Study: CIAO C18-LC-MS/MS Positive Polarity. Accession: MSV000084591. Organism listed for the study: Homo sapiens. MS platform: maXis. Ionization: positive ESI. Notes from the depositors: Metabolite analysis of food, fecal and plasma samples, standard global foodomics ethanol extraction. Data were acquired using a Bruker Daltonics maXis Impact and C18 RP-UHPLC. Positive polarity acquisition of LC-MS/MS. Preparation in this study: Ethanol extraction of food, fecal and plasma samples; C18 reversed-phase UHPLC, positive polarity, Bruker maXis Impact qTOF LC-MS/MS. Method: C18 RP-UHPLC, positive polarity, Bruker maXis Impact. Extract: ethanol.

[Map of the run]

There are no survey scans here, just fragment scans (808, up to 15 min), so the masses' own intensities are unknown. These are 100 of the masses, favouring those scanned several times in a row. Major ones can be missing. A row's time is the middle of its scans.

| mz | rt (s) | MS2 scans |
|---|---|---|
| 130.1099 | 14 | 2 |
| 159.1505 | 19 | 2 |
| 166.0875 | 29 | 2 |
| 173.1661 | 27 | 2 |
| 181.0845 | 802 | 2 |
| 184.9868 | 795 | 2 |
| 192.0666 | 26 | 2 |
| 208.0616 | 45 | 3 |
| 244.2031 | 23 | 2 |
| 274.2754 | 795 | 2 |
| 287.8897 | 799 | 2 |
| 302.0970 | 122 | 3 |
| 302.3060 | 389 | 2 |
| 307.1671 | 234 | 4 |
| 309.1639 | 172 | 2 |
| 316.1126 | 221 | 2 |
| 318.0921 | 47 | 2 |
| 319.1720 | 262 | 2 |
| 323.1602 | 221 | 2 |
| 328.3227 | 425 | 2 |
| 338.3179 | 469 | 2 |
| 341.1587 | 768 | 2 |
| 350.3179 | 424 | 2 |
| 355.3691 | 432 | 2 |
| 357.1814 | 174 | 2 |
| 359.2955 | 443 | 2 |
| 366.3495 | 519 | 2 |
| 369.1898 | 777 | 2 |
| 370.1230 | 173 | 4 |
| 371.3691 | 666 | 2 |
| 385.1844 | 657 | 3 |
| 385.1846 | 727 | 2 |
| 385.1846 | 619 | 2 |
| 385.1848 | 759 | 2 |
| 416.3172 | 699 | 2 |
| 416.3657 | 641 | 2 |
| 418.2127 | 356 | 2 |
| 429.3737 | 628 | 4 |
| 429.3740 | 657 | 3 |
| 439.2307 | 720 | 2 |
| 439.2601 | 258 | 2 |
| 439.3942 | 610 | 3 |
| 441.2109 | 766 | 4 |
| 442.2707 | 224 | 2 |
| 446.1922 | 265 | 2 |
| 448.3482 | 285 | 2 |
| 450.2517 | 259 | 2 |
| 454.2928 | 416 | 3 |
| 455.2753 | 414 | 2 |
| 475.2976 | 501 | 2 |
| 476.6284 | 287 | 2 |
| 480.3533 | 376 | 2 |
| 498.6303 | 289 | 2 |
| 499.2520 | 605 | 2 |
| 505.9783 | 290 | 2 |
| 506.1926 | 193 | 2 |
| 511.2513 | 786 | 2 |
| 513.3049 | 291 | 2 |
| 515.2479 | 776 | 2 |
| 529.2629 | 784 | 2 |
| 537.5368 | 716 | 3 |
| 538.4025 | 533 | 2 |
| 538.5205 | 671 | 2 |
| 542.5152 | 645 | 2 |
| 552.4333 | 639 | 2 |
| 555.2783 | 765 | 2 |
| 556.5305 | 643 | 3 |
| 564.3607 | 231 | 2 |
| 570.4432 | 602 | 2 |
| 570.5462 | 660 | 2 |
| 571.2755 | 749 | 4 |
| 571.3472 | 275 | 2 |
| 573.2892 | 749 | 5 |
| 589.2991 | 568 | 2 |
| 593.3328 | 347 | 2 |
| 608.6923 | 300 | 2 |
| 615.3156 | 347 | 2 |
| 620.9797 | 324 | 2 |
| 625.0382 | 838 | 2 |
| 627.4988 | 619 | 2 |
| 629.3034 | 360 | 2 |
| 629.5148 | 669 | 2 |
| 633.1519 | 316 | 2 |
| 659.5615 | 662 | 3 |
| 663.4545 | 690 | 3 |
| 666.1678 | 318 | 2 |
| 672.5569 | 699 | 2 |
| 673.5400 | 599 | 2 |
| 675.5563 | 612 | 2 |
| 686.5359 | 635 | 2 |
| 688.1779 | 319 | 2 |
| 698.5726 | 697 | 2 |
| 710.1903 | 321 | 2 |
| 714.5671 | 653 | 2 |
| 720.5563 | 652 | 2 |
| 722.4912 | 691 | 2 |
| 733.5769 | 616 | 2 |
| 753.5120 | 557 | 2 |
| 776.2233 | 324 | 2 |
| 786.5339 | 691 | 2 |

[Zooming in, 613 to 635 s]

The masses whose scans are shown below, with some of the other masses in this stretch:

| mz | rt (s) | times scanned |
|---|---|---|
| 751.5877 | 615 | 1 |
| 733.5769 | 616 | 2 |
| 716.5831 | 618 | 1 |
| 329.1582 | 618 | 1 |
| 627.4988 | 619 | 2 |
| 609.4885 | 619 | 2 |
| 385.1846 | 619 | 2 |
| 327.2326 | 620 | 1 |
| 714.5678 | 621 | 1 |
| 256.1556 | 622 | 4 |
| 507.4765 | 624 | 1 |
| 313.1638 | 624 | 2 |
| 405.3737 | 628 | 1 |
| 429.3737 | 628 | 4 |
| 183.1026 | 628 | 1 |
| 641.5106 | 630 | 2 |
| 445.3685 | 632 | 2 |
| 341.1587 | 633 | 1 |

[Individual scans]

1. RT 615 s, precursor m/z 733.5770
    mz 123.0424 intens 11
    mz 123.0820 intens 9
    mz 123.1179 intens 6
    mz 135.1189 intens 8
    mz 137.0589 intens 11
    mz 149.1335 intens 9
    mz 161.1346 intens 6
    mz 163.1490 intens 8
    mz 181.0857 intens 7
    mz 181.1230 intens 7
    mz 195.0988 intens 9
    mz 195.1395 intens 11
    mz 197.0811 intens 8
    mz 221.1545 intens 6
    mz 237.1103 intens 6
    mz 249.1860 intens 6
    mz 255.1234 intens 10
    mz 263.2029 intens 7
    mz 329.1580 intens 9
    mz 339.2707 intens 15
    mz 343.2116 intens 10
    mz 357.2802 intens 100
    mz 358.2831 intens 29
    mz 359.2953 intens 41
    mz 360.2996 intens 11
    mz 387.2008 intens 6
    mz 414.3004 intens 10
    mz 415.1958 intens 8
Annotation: Ion formula probably C48H77O5+.
Chance of each structure:
- 9% CCC=CCC=CCC=CCC=CCC=CCCCCCCCC(=O)OC1CCC2(C)C(CCC3C2CC(O)C2(C)C(C(C)CCC(=O)O)CCC32)C1 as [M+H]+
- 8% CC(CCC(=O)O)C1CCC2C3CCC4CC(OC(=O)CCC(C)C5CCC6C7CCC8CC(O)CCC8(C)C7CC(O)C56C)CCC4(C)C3CCC12C as [M+H-H2O]+
- 5% CC(CCC(=O)OC1CCC2(C)C(C1)CC(O)C1C2CCC2(C)C(C(C)CCC(=O)O)CCC12)C1CCC2C3C(O)CC4CCCCC4(C)C3CCC12C as [M+H-H2O]+
- 5% CC(CCC(=O)OC1CCC2(C)C(CCC3C2CC(O)C2(C)C(C(C)CCC(=O)O)CCC32)C1)C1CCC2C3CCC4CC(O)CCC4(C)C3CCC12C as [M+H-H2O]+
- 4% CC(CCC(=O)OC1CCC2(C)C(C1)CC(O)C1C2CCC2(C)C(C(C)CCC(=O)O)CCC12)C1CCC2C3CCC4CC(O)CCC4(C)C3CCC12C as [M+H-H2O]+ (in silico)
- 69% not listed
Assigned peaks:
- 387.2008 C26H27O3+
- 359.2953 C24H39O2+
- 357.2802 C24H37O2+
- 339.2707 C24H35O+
- 329.1580 C23H21O2+
- 263.2029 C17H27O2+
- 255.1234 C13H19O5+
- 249.1860 C16H25O2+
- 221.1545 C14H21O2+
- 195.1395 C12H19O2+
- 181.1230 C11H17O2+
- 163.1490 C12H19+
- 161.1346 C12H17+
- 149.1335 C11H17+
- 135.1189 C10H15+
- 123.1179 C9H15+

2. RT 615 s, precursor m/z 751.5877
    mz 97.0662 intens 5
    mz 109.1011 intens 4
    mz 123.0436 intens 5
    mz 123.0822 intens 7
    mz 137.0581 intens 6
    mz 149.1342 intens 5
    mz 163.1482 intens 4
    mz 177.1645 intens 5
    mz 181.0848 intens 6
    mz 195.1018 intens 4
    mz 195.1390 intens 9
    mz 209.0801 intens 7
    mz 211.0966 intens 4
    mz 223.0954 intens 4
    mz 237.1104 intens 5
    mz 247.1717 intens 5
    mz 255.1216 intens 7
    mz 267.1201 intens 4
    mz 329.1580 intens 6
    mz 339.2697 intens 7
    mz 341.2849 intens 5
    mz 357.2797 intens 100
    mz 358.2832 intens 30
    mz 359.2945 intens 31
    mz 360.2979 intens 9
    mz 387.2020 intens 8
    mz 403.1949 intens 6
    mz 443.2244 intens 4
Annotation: Ion C48H79O6+, likely [M+H]+ of C48H78O6; structure open.
Chance of each structure for C48H78O6 [M+H]+:
- 12% CC(CCC(=O)O)C1CCC2C3CCC4CC(OC(=O)CCC(C)C5CCC6C7CC(O)C8CC(O)CCC8(C)C7CCC56C)CCC4(C)C3CCC12C
- 9% CC(CCC(=O)OC1CCC2(C)C(CCC3C2CC(O)C2(C)C(C(C)CCC(=O)O)CCC32)C1)C1CCC2C3CCC4CC(O)CCC4(C)C3CCC12C
- 8% CC(CCC(=O)O)C1CCC2C3CCC4CC(OC(=O)CCC(C)C5CCC6C7CCC8CC(O)CCC8(C)C7CC(O)C56C)CCC4(C)C3CCC12C
- 6% CC(CCC(=O)OC1CCC2(C)C(C1)CC(O)C1C2CCC2(C)C(C(C)CCC(=O)O)CCC12)C1CCC2C3CCC4CC(O)CCC4(C)C3CCC12C (in silico)
- 5% CC(CCC(=O)O)C1CCC2C3CCC4CC(OC(=O)CCC(C)C5CCC6C7C(O)CC8CC(O)CCC8(C)C7CCC56C)CCC4(C)C3CCC12C
- 60% not listed
Assigned peaks:
- 357.2797 C24H37O2+
- 341.2849 C24H37O+
- 339.2697 C24H35O+
- 329.1580 C23H21O2+
- 267.1201 C21H15+
- 247.1717 C16H23O2+
- 195.1390 C12H19O2+
- 177.1645 C13H21+
- 149.1342 C11H17+
- 109.1011 C8H13+
- 97.0662 C6H9O+

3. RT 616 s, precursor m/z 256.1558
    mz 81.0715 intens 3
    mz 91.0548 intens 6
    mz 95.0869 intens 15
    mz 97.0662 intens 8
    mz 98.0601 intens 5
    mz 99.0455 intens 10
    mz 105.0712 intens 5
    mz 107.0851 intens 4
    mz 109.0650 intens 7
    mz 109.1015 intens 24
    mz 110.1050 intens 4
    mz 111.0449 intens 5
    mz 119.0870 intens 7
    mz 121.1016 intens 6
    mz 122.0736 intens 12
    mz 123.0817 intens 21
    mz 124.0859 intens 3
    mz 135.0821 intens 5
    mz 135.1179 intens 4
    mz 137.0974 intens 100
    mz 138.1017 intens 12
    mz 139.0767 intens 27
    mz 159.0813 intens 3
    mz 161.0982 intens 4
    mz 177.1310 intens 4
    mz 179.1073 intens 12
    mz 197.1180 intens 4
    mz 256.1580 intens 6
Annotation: Ion formula C13H22NO4+; adduct and structure open.
Assigned peaks:
- 256.1580 C13H22NO4+ precursor
- 179.1073 C11H15O2+ loss of C2H7NO2
- 161.0982 C11H13O+
- 139.0767 C8H11O2+ loss of C5H11NO2
- 137.0974 C9H13O+ loss of C4H9NO3
- 135.1179 C10H15+ loss of C3H7NO4
- 135.0821 C9H11O+ loss of C4H11NO3
- 122.0736 C8H10O+•
- 121.1016 C9H13+ loss of C4H9NO4
- 119.0870 C9H11+ loss of C4H11NO4
- 111.0449 C6H7O2+ loss of C7H15NO2
- 109.1015 C8H13+ loss of C5H9NO4
- 109.0650 C7H9O+ loss of C6H13NO3
- 105.0712 C8H9+ loss of C5H13NO4
- 99.0455 C5H7O2+ loss of C8H15NO2
- 98.0601 C5H8NO+ loss of C8H14O3
- 97.0662 C6H9O+ loss of C7H13NO3
- 95.0869 C7H11+ loss of C6H11NO4
- 91.0548 C7H7+ loss of C6H15NO4

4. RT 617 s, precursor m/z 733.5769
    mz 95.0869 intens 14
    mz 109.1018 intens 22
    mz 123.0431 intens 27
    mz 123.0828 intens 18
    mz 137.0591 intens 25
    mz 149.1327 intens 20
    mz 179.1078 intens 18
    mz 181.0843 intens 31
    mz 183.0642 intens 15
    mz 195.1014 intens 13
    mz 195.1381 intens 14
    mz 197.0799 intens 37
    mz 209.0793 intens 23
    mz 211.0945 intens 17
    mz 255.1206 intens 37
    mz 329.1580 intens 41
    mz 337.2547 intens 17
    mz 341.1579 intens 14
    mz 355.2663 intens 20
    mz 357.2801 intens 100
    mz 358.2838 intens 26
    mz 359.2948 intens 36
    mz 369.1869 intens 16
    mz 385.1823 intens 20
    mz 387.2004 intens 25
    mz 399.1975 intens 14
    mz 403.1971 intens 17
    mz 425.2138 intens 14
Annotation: Elutes with scan 2, and together they fit one molecule, C48H78O6, as [M+H]+ there and [M+H-H2O]+ here. The ion is then C48H77O5+.

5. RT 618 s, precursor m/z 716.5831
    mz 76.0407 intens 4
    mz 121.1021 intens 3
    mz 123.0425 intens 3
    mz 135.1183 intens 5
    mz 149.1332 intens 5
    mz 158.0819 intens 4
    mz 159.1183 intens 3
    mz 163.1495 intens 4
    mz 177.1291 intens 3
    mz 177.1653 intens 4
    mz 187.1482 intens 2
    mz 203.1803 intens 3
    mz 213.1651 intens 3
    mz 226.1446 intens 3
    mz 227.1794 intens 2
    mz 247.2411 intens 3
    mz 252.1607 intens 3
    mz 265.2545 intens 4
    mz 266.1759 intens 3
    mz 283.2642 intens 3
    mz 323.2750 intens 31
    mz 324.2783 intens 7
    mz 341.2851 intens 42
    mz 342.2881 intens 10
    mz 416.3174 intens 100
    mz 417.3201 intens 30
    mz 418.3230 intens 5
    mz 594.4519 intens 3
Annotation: Ion formula C44H78NO6+; adduct and structure open. Likely class: Steroids and steroid derivatives.
Assigned peaks:
- 341.2851 C24H37O+
- 323.2750 C24H35+
- 265.2545 C18H33O+
- 149.1332 C11H17+
- 135.1183 C10H15+

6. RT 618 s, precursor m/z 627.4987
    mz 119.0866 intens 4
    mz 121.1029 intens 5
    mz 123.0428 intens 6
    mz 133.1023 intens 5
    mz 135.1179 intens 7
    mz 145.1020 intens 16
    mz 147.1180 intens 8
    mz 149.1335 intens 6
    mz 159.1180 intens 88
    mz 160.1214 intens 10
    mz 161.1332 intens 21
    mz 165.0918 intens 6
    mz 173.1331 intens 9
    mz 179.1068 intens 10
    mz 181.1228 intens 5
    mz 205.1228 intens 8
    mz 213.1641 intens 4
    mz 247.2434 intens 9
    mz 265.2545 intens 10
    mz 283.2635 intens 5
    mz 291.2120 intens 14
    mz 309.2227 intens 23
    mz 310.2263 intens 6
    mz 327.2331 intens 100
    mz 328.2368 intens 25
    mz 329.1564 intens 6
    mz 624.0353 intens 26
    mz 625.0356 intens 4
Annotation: Ion formula probably C40H67O5+.
Assigned peaks:
- 327.2331 C22H31O2+
- 309.2227 C22H29O+
- 291.2120 C22H27+
- 265.2545 C18H33O+
- 247.2434 C18H31+
- 205.1228 C13H17O2+
- 181.1228 C11H17O2+
- 173.1331 C13H17+
- 165.0918 C10H13O2+
- 161.1332 C12H17+
- 159.1180 C12H15+
- 149.1335 C11H17+
- 147.1180 C11H15+
- 145.1020 C11H13+
- 135.1179 C10H15+
- 133.1023 C10H13+
- 121.1029 C9H13+
- 119.0866 C9H11+

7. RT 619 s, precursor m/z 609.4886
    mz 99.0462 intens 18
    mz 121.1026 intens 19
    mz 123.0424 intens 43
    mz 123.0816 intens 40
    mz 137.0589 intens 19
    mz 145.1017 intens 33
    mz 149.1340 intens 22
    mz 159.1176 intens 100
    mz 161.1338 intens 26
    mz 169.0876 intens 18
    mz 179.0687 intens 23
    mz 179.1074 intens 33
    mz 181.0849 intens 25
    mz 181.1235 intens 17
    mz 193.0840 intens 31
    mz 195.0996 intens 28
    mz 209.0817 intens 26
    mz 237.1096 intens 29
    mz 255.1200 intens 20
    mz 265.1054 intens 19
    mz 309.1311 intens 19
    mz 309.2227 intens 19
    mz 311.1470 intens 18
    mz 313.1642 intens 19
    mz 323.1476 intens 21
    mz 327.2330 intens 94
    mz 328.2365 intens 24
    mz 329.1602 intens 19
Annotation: Ion formula probably C40H65O4+.
Assigned peaks:
- 327.2330 C22H31O2+
- 309.2227 C22H29O+
- 255.1200 C20H15+
- 209.0817 C11H13O4+
- 181.1235 C11H17O2+
- 179.1074 C11H15O2+
- 169.0876 C9H13O3+
- 161.1338 C12H17+
- 159.1176 C12H15+
- 149.1340 C11H17+
- 145.1017 C11H13+
- 121.1026 C9H13+

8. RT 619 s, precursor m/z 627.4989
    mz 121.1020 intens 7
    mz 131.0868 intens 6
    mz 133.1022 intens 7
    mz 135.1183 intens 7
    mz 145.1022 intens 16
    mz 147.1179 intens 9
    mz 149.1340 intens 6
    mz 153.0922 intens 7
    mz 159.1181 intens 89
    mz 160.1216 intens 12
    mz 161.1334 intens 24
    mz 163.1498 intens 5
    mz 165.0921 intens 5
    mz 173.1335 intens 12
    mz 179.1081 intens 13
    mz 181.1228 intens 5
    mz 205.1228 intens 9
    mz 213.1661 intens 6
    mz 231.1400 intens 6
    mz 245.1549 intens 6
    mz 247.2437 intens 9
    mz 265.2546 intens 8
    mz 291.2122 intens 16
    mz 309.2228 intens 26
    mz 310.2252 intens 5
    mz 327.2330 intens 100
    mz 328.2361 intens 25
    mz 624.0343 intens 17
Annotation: Ion formula probably C40H67O5+.
Assigned peaks:
- 327.2330 C22H31O2+
- 309.2228 C22H29O+
- 291.2122 C22H27+
- 265.2546 C18H33O+
- 247.2437 C18H31+
- 245.1549 C16H21O2+
- 231.1400 C15H19O2+
- 213.1661 C16H21+
- 205.1228 C13H17O2+
- 181.1228 C11H17O2+
- 179.1081 C11H15O2+
- 173.1335 C13H17+
- 165.0921 C10H13O2+
- 163.1498 C12H19+
- 161.1334 C12H17+
- 159.1181 C12H15+
- 153.0922 C9H13O2+
- 149.1340 C11H17+
- 147.1179 C11H15+
- 145.1022 C11H13+
- 135.1183 C10H15+
- 133.1022 C10H13+
- 131.0868 C10H11+
- 121.1020 C9H13+

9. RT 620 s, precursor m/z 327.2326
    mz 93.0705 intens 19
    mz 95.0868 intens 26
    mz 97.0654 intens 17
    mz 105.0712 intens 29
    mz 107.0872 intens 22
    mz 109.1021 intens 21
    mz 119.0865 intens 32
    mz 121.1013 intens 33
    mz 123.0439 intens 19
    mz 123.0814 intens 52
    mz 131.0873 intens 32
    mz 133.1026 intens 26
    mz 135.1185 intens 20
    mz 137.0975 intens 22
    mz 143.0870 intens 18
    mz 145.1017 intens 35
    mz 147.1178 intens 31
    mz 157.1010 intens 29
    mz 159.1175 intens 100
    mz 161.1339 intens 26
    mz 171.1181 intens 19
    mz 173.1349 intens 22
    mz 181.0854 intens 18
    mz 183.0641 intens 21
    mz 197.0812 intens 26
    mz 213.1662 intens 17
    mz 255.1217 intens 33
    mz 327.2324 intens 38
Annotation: Ion formula C22H31O2+; adduct and structure open.
Chance of each structure for C22H30O2 [M+H]+:
- 7% C#CC1(O)CCC2C3CC=C4C=C(OC)CCC4C3CCC21CC
- 4% C#CC1OC12CCC1C3CC=C4CC(O)CCC4(C)C3CCC12C
- 4% Anordiol, C#CC1(O)CC2CCC3C(CCC4(C)C3CCC4(O)C#C)C2(C)C1
- 3% 3b-Hydroxydesogestrel, C#CC1(O)CCC2C3CCC4=CC(O)CCC4C3C(=C)CC21CC
- 82% not listed
Assigned peaks:
- 327.2324 C22H31O2+ precursor
- 213.1662 C16H21+ loss of C6H10O2
- 173.1349 C13H17+ loss of C9H14O2
- 171.1181 C13H15+ loss of C9H16O2
- 161.1339 C12H17+ loss of C10H14O2
- 159.1175 C12H15+ loss of C10H16O2
- 147.1178 C11H15+ loss of C11H16O2
- 145.1017 C11H13+ loss of C11H18O2
- 143.0870 C11H11+ loss of C11H20O2
- 137.0975 C9H13O+ loss of C13H18O
- 135.1185 C10H15+ loss of C12H16O2
- 133.1026 C10H13+ loss of C12H18O2
- 131.0873 C10H11+ loss of C12H20O2
- 121.1013 C9H13+
- 119.0865 C9H11+
- 109.1021 C8H13+
- 107.0872 C8H11+
- 105.0712 C8H9+
- 97.0654 C6H9O+
- 95.0868 C7H11+
- 93.0705 C7H9+

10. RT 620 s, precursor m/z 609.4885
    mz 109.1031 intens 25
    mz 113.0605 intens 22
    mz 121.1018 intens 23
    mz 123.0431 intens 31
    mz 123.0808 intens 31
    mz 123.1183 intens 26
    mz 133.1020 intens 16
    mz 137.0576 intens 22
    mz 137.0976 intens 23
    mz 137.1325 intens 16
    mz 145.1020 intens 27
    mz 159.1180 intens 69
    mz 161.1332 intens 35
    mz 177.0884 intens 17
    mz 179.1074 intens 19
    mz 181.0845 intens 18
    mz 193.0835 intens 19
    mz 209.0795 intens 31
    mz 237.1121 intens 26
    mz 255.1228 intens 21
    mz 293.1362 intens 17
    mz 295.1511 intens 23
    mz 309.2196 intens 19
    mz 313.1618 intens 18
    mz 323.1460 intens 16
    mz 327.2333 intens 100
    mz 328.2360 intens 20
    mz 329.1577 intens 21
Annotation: Ion formula probably C40H65O4+.

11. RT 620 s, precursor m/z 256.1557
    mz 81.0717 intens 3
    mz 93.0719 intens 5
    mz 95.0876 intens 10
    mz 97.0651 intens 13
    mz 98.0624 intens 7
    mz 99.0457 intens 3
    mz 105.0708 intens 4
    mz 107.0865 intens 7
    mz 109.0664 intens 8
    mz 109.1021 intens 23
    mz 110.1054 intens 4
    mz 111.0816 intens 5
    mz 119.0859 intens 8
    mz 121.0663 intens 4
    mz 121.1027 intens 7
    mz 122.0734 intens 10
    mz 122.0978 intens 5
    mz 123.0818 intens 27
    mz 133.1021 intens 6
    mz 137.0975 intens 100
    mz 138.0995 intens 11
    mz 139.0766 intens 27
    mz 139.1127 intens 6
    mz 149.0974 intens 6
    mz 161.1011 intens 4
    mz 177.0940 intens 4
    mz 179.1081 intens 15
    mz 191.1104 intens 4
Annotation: Ion formula C13H22NO4+; adduct and structure open.
Assigned peaks:
- 179.1081 C11H15O2+ loss of C2H7NO2
- 149.0974 C10H13O+ loss of C3H9NO3
- 139.1127 C9H15O+ loss of C4H7NO3
- 139.0766 C8H11O2+ loss of C5H11NO2
- 137.0975 C9H13O+ loss of C4H9NO3
- 133.1021 C10H13+ loss of C3H9NO4
- 122.0978 C8H12N+ loss of C5H10O4
- 121.1027 C9H13+ loss of C4H9NO4
- 119.0859 C9H11+ loss of C4H11NO4
- 111.0816 C7H11O+ loss of C6H11NO3
- 109.1021 C8H13+ loss of C5H9NO4
- 109.0664 C7H9O+ loss of C6H13NO3
- 107.0865 C8H11+ loss of C5H11NO4
- 97.0651 C6H9O+ loss of C7H13NO3

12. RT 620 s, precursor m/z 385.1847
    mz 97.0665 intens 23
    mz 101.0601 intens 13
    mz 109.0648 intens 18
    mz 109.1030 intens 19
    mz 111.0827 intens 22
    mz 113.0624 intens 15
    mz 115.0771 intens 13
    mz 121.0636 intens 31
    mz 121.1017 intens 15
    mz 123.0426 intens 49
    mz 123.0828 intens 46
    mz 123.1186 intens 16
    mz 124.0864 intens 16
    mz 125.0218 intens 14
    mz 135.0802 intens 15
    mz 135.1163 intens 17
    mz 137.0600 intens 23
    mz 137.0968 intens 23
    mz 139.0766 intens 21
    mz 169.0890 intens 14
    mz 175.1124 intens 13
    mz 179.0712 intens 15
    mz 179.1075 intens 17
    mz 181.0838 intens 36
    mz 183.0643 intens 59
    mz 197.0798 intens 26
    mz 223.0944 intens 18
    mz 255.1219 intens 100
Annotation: By mass alone: 123.1186 C9H15+, 121.1017 C9H13+, 115.0771 C6H11O2+, 109.1030 C8H13+, 97.0665 C6H9O+.

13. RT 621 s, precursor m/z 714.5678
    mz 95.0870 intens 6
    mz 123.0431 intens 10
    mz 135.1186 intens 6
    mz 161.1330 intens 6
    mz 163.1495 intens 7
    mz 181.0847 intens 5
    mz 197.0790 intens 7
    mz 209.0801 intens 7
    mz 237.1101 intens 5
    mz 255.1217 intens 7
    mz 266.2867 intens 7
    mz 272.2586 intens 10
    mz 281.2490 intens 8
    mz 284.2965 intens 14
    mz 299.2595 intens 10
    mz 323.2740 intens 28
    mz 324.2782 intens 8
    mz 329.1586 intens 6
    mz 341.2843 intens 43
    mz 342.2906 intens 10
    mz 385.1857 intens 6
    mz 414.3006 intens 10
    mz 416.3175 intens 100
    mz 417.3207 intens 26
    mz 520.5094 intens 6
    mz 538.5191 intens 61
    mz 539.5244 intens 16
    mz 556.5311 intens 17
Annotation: By mass alone: 163.1495 C12H19+, 135.1186 C10H15+, 95.0870 C7H11+.

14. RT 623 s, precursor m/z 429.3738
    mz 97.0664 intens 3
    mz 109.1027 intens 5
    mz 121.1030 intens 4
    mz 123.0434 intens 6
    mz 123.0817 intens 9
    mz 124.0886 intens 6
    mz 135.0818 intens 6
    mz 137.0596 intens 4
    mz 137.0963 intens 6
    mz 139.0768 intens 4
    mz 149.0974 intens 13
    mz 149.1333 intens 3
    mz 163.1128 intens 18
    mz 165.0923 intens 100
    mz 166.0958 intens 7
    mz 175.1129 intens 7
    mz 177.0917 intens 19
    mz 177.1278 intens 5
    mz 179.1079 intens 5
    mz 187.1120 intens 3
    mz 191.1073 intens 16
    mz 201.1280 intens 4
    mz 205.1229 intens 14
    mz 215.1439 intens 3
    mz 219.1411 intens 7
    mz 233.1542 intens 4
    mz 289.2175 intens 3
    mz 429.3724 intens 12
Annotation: Ion C29H49O2+, likely [M+H]+ of C29H48O2; structure open. Likely class: Prenol lipids.
Assigned peaks:
- 429.3724 C29H49O2+ precursor
- 233.1542 C15H21O2+ loss of C14H28
- 219.1411 C14H19O2+
- 205.1229 C13H17O2+
- 201.1280 C14H17O+
- 191.1073 C12H15O2+
- 179.1079 C11H15O2+
- 177.1278 C12H17O+
- 177.0917 C11H13O2+
- 175.1129 C12H15O+
- 165.0923 C10H13O2+
- 163.1128 C11H15O+
- 149.0974 C10H13O+
- 137.0963 C9H13O+
- 135.0818 C9H11O+
- 109.1027 C8H13+

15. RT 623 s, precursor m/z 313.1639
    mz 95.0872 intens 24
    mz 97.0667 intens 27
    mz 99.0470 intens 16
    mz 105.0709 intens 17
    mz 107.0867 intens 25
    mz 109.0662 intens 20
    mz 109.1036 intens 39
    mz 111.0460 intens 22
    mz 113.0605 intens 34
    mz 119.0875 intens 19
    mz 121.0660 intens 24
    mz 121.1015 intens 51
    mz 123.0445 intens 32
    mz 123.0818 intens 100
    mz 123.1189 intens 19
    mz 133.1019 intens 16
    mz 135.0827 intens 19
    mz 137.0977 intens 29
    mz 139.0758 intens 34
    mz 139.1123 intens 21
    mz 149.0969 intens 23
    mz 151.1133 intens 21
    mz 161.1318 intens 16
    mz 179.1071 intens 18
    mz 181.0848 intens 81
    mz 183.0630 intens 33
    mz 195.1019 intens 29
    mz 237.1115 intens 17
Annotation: Ion formula probably C16H25O6+. The call may need more than this one scan.
Assigned peaks:
- 179.1071 C11H15O2+ loss of C5H10O4
- 151.1133 C10H15O+ loss of C6H10O5
- 149.0969 C10H13O+ loss of C6H12O5
- 139.1123 C9H15O+ loss of C7H10O5
- 139.0758 C8H11O2+ loss of C8H14O4
- 137.0977 C9H13O+ loss of C7H12O5
- 133.1019 C10H13+ loss of C6H12O6
- 123.1189 C9H15+ loss of C7H10O6
- 123.0445 C7H7O2+ loss of C9H18O4
- 121.1015 C9H13+ loss of C7H12O6
- 121.0660 C8H9O+ loss of C8H16O5
- 119.0875 C9H11+ loss of C7H14O6
- 113.0605 C6H9O2+
- 111.0460 C6H7O2+
- 109.0662 C7H9O+
- 107.0867 C8H11+
- 105.0709 C8H9+
- 95.0872 C7H11+

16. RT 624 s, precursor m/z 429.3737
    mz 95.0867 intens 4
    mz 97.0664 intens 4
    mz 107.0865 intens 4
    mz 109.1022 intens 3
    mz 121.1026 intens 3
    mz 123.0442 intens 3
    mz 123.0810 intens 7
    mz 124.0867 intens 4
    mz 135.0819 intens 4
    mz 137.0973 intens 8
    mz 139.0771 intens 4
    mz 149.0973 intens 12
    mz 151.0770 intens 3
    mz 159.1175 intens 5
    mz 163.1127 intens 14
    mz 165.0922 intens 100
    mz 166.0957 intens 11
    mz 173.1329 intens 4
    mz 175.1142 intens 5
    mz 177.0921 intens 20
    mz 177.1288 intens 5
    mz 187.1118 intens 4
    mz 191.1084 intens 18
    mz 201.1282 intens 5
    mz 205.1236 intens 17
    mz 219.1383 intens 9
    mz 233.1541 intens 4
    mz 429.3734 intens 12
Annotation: Ion C29H49O2+, likely [M+H]+ of C29H48O2; structure open. Likely class: Prenol lipids.
Assigned peaks:
- 429.3734 C29H49O2+ precursor
- 233.1541 C15H21O2+ loss of C14H28
- 205.1236 C13H17O2+
- 201.1282 C14H17O+
- 191.1084 C12H15O2+
- 177.1288 C12H17O+
- 177.0921 C11H13O2+
- 175.1142 C12H15O+
- 165.0922 C10H13O2+
- 163.1127 C11H15O+
- 159.1175 C12H15+
- 149.0973 C10H13O+
- 137.0973 C9H13O+
- 135.0819 C9H11O+

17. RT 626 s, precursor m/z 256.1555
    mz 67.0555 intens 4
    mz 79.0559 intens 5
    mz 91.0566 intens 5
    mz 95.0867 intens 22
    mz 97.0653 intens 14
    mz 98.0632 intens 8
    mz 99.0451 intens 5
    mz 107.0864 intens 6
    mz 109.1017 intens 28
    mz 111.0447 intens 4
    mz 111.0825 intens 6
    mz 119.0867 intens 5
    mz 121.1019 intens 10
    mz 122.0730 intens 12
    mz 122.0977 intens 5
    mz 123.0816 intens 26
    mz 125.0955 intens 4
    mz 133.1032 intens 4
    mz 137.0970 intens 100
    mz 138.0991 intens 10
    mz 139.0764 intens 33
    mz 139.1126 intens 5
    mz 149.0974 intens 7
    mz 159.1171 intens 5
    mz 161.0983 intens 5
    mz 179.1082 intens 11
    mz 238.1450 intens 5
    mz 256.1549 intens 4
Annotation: Ion formula C13H22NO4+; adduct and structure open.
Assigned peaks:
- 256.1549 C13H22NO4+ precursor
- 238.1450 C13H20NO3+ loss of H2O
- 179.1082 C11H15O2+ loss of C2H7NO2
- 161.0983 C11H13O+
- 149.0974 C10H13O+ loss of C3H9NO3
- 139.1126 C9H15O+ loss of C4H7NO3
- 139.0764 C8H11O2+ loss of C5H11NO2
- 137.0970 C9H13O+ loss of C4H9NO3
- 133.1032 C10H13+ loss of C3H9NO4
- 122.0977 C8H12N+ loss of C5H10O4
- 122.0730 C8H10O+•
- 121.1019 C9H13+ loss of C4H9NO4
- 119.0867 C9H11+ loss of C4H11NO4
- 109.1017 C8H13+ loss of C5H9NO4
- 107.0864 C8H11+ loss of C5H11NO4
- 99.0451 C5H7O2+ loss of C8H15NO2
- 97.0653 C6H9O+ loss of C7H13NO3
- 95.0867 C7H11+ loss of C6H11NO4

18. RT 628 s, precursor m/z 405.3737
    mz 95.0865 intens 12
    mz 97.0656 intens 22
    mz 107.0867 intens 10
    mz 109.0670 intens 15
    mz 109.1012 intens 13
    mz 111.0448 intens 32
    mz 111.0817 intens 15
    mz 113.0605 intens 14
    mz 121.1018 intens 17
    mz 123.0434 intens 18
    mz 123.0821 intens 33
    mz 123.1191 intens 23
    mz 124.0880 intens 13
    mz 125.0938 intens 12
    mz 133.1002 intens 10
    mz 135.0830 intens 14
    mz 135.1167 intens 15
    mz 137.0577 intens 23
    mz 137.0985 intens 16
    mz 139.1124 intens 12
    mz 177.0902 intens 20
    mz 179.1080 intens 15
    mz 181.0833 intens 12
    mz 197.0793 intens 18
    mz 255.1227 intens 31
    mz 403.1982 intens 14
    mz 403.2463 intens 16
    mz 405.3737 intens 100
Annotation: By mass alone: 121.1018 C9H13+, 111.0817 C7H11O+, 107.0867 C8H11+, 95.0865 C7H11+.

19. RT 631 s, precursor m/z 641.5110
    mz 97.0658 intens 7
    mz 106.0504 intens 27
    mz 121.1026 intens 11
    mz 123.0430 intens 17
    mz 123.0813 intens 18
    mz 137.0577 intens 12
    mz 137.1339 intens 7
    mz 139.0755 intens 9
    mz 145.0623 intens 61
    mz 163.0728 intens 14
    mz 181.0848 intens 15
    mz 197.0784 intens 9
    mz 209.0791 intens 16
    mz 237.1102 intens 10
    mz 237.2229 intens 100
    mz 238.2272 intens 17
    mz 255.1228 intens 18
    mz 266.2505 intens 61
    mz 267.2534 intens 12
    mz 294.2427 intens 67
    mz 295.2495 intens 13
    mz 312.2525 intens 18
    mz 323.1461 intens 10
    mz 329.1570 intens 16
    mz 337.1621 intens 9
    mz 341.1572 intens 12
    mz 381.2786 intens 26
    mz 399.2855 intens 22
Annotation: Ion C36H69N2O7+, likely [M+H]+ of C36H68N2O7; structure open. Likely class: Carboxylic acids and derivatives.
Chance of each structure for C36H68N2O7 [M+H]+:
- 23% NAGlySer 15:0/16:0, CCCCCCCCCCCCCCC(=O)OC(CCCCCCCC)CCCCCCC(=O)NCC(=O)NC(CO)C(=O)O
- 18% CC(C)CCCCCCCCCCCC(=O)OC(CCCCCCCCCCC(C)C)CC(=O)NCC(=O)NC(CO)C(=O)O
- 11% Topostin D (D640), CCCCCCCCCCCCCC(CC(=O)NCC(=O)NC(CO)C(=O)O)OC(=O)CCCCCCCCCCCC(C)C
- 48% not listed
Assigned peaks:
- 381.2786 C21H37N2O4+
- 266.2505 C17H32NO+
- 237.2229 C16H29O+
- 237.1102 C8H17N2O6+
- 209.0791 C6H13N2O6+
- 197.0784 C5H13N2O6+
- 163.0728 C5H11N2O4+
- 145.0623 C5H9N2O3+
- 137.1339 C10H17+
- 137.0577 C3H9N2O4+
- 121.1026 C9H13+
- 106.0504 C3H8NO3+
- 97.0658 C6H9O+

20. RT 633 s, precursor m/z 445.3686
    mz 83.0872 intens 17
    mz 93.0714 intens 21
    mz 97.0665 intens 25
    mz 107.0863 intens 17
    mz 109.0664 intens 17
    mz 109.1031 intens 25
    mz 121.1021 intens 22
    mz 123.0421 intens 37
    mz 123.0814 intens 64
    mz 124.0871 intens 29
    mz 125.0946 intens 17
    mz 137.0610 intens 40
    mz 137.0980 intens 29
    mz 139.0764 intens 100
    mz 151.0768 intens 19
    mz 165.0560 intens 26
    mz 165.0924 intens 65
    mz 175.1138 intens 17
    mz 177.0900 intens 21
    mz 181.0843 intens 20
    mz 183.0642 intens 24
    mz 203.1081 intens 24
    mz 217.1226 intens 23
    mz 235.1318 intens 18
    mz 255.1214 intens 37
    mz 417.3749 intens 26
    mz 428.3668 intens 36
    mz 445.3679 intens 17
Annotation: Losses from the precursor: CO to 417.3749. Tentative formulas, best first: C29H49O3+, score 0.69. If C29H49O3+: assigned product ions: 417.3749 C28H49O2+, 203.1081 C13H15O2+, 175.1138 C12H15O+, 165.0924 C10H13O2+, 165.0560 C9H9O3+, 151.0768 C9H11O2+, 139.0764 C8H11O2+, 137.0980 C9H13O+, 137.0610 C8H9O2+, 121.1021 C9H13+, 109.1031 C8H13+, 109.0664 C7H9O+, 107.0863 C8H11+, 97.0665 C6H9O+, 93.0714 C7H9+, 83.0872 C6H11+.

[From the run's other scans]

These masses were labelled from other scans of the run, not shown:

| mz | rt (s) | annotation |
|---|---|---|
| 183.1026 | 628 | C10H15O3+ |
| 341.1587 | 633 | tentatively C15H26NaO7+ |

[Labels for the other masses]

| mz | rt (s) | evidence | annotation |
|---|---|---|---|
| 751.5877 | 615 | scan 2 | probably C48H78O6 [M+H]+ |
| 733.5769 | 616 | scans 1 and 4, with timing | probably [M+H-H2O]+ of the molecule that gives 751.5877 (C48H78O6) |
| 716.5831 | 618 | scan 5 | C44H78NO6+ |
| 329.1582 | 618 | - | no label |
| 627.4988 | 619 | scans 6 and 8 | tentatively C40H67O5+ |
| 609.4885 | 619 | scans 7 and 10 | tentatively C40H65O4+ |
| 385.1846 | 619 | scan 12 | no label |
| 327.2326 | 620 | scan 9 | C22H31O2+ |
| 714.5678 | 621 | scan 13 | no label |
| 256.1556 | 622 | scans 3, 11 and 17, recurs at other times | C13H22NO4+ (perhaps background, or a peak's tail) |
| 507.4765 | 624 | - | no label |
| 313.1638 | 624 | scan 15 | tentatively C16H25O6+ |
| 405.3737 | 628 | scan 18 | no label |
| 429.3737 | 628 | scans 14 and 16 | probably C29H48O2 [M+H]+ |
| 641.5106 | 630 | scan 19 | probably C36H68N2O7 [M+H]+ |
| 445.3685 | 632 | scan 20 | no label |

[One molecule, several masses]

- At 615 s, 2 masses probably come from one molecule, C48H78O6: 751.5877 [M+H]+ and 733.5769 [M+H-H2O]+.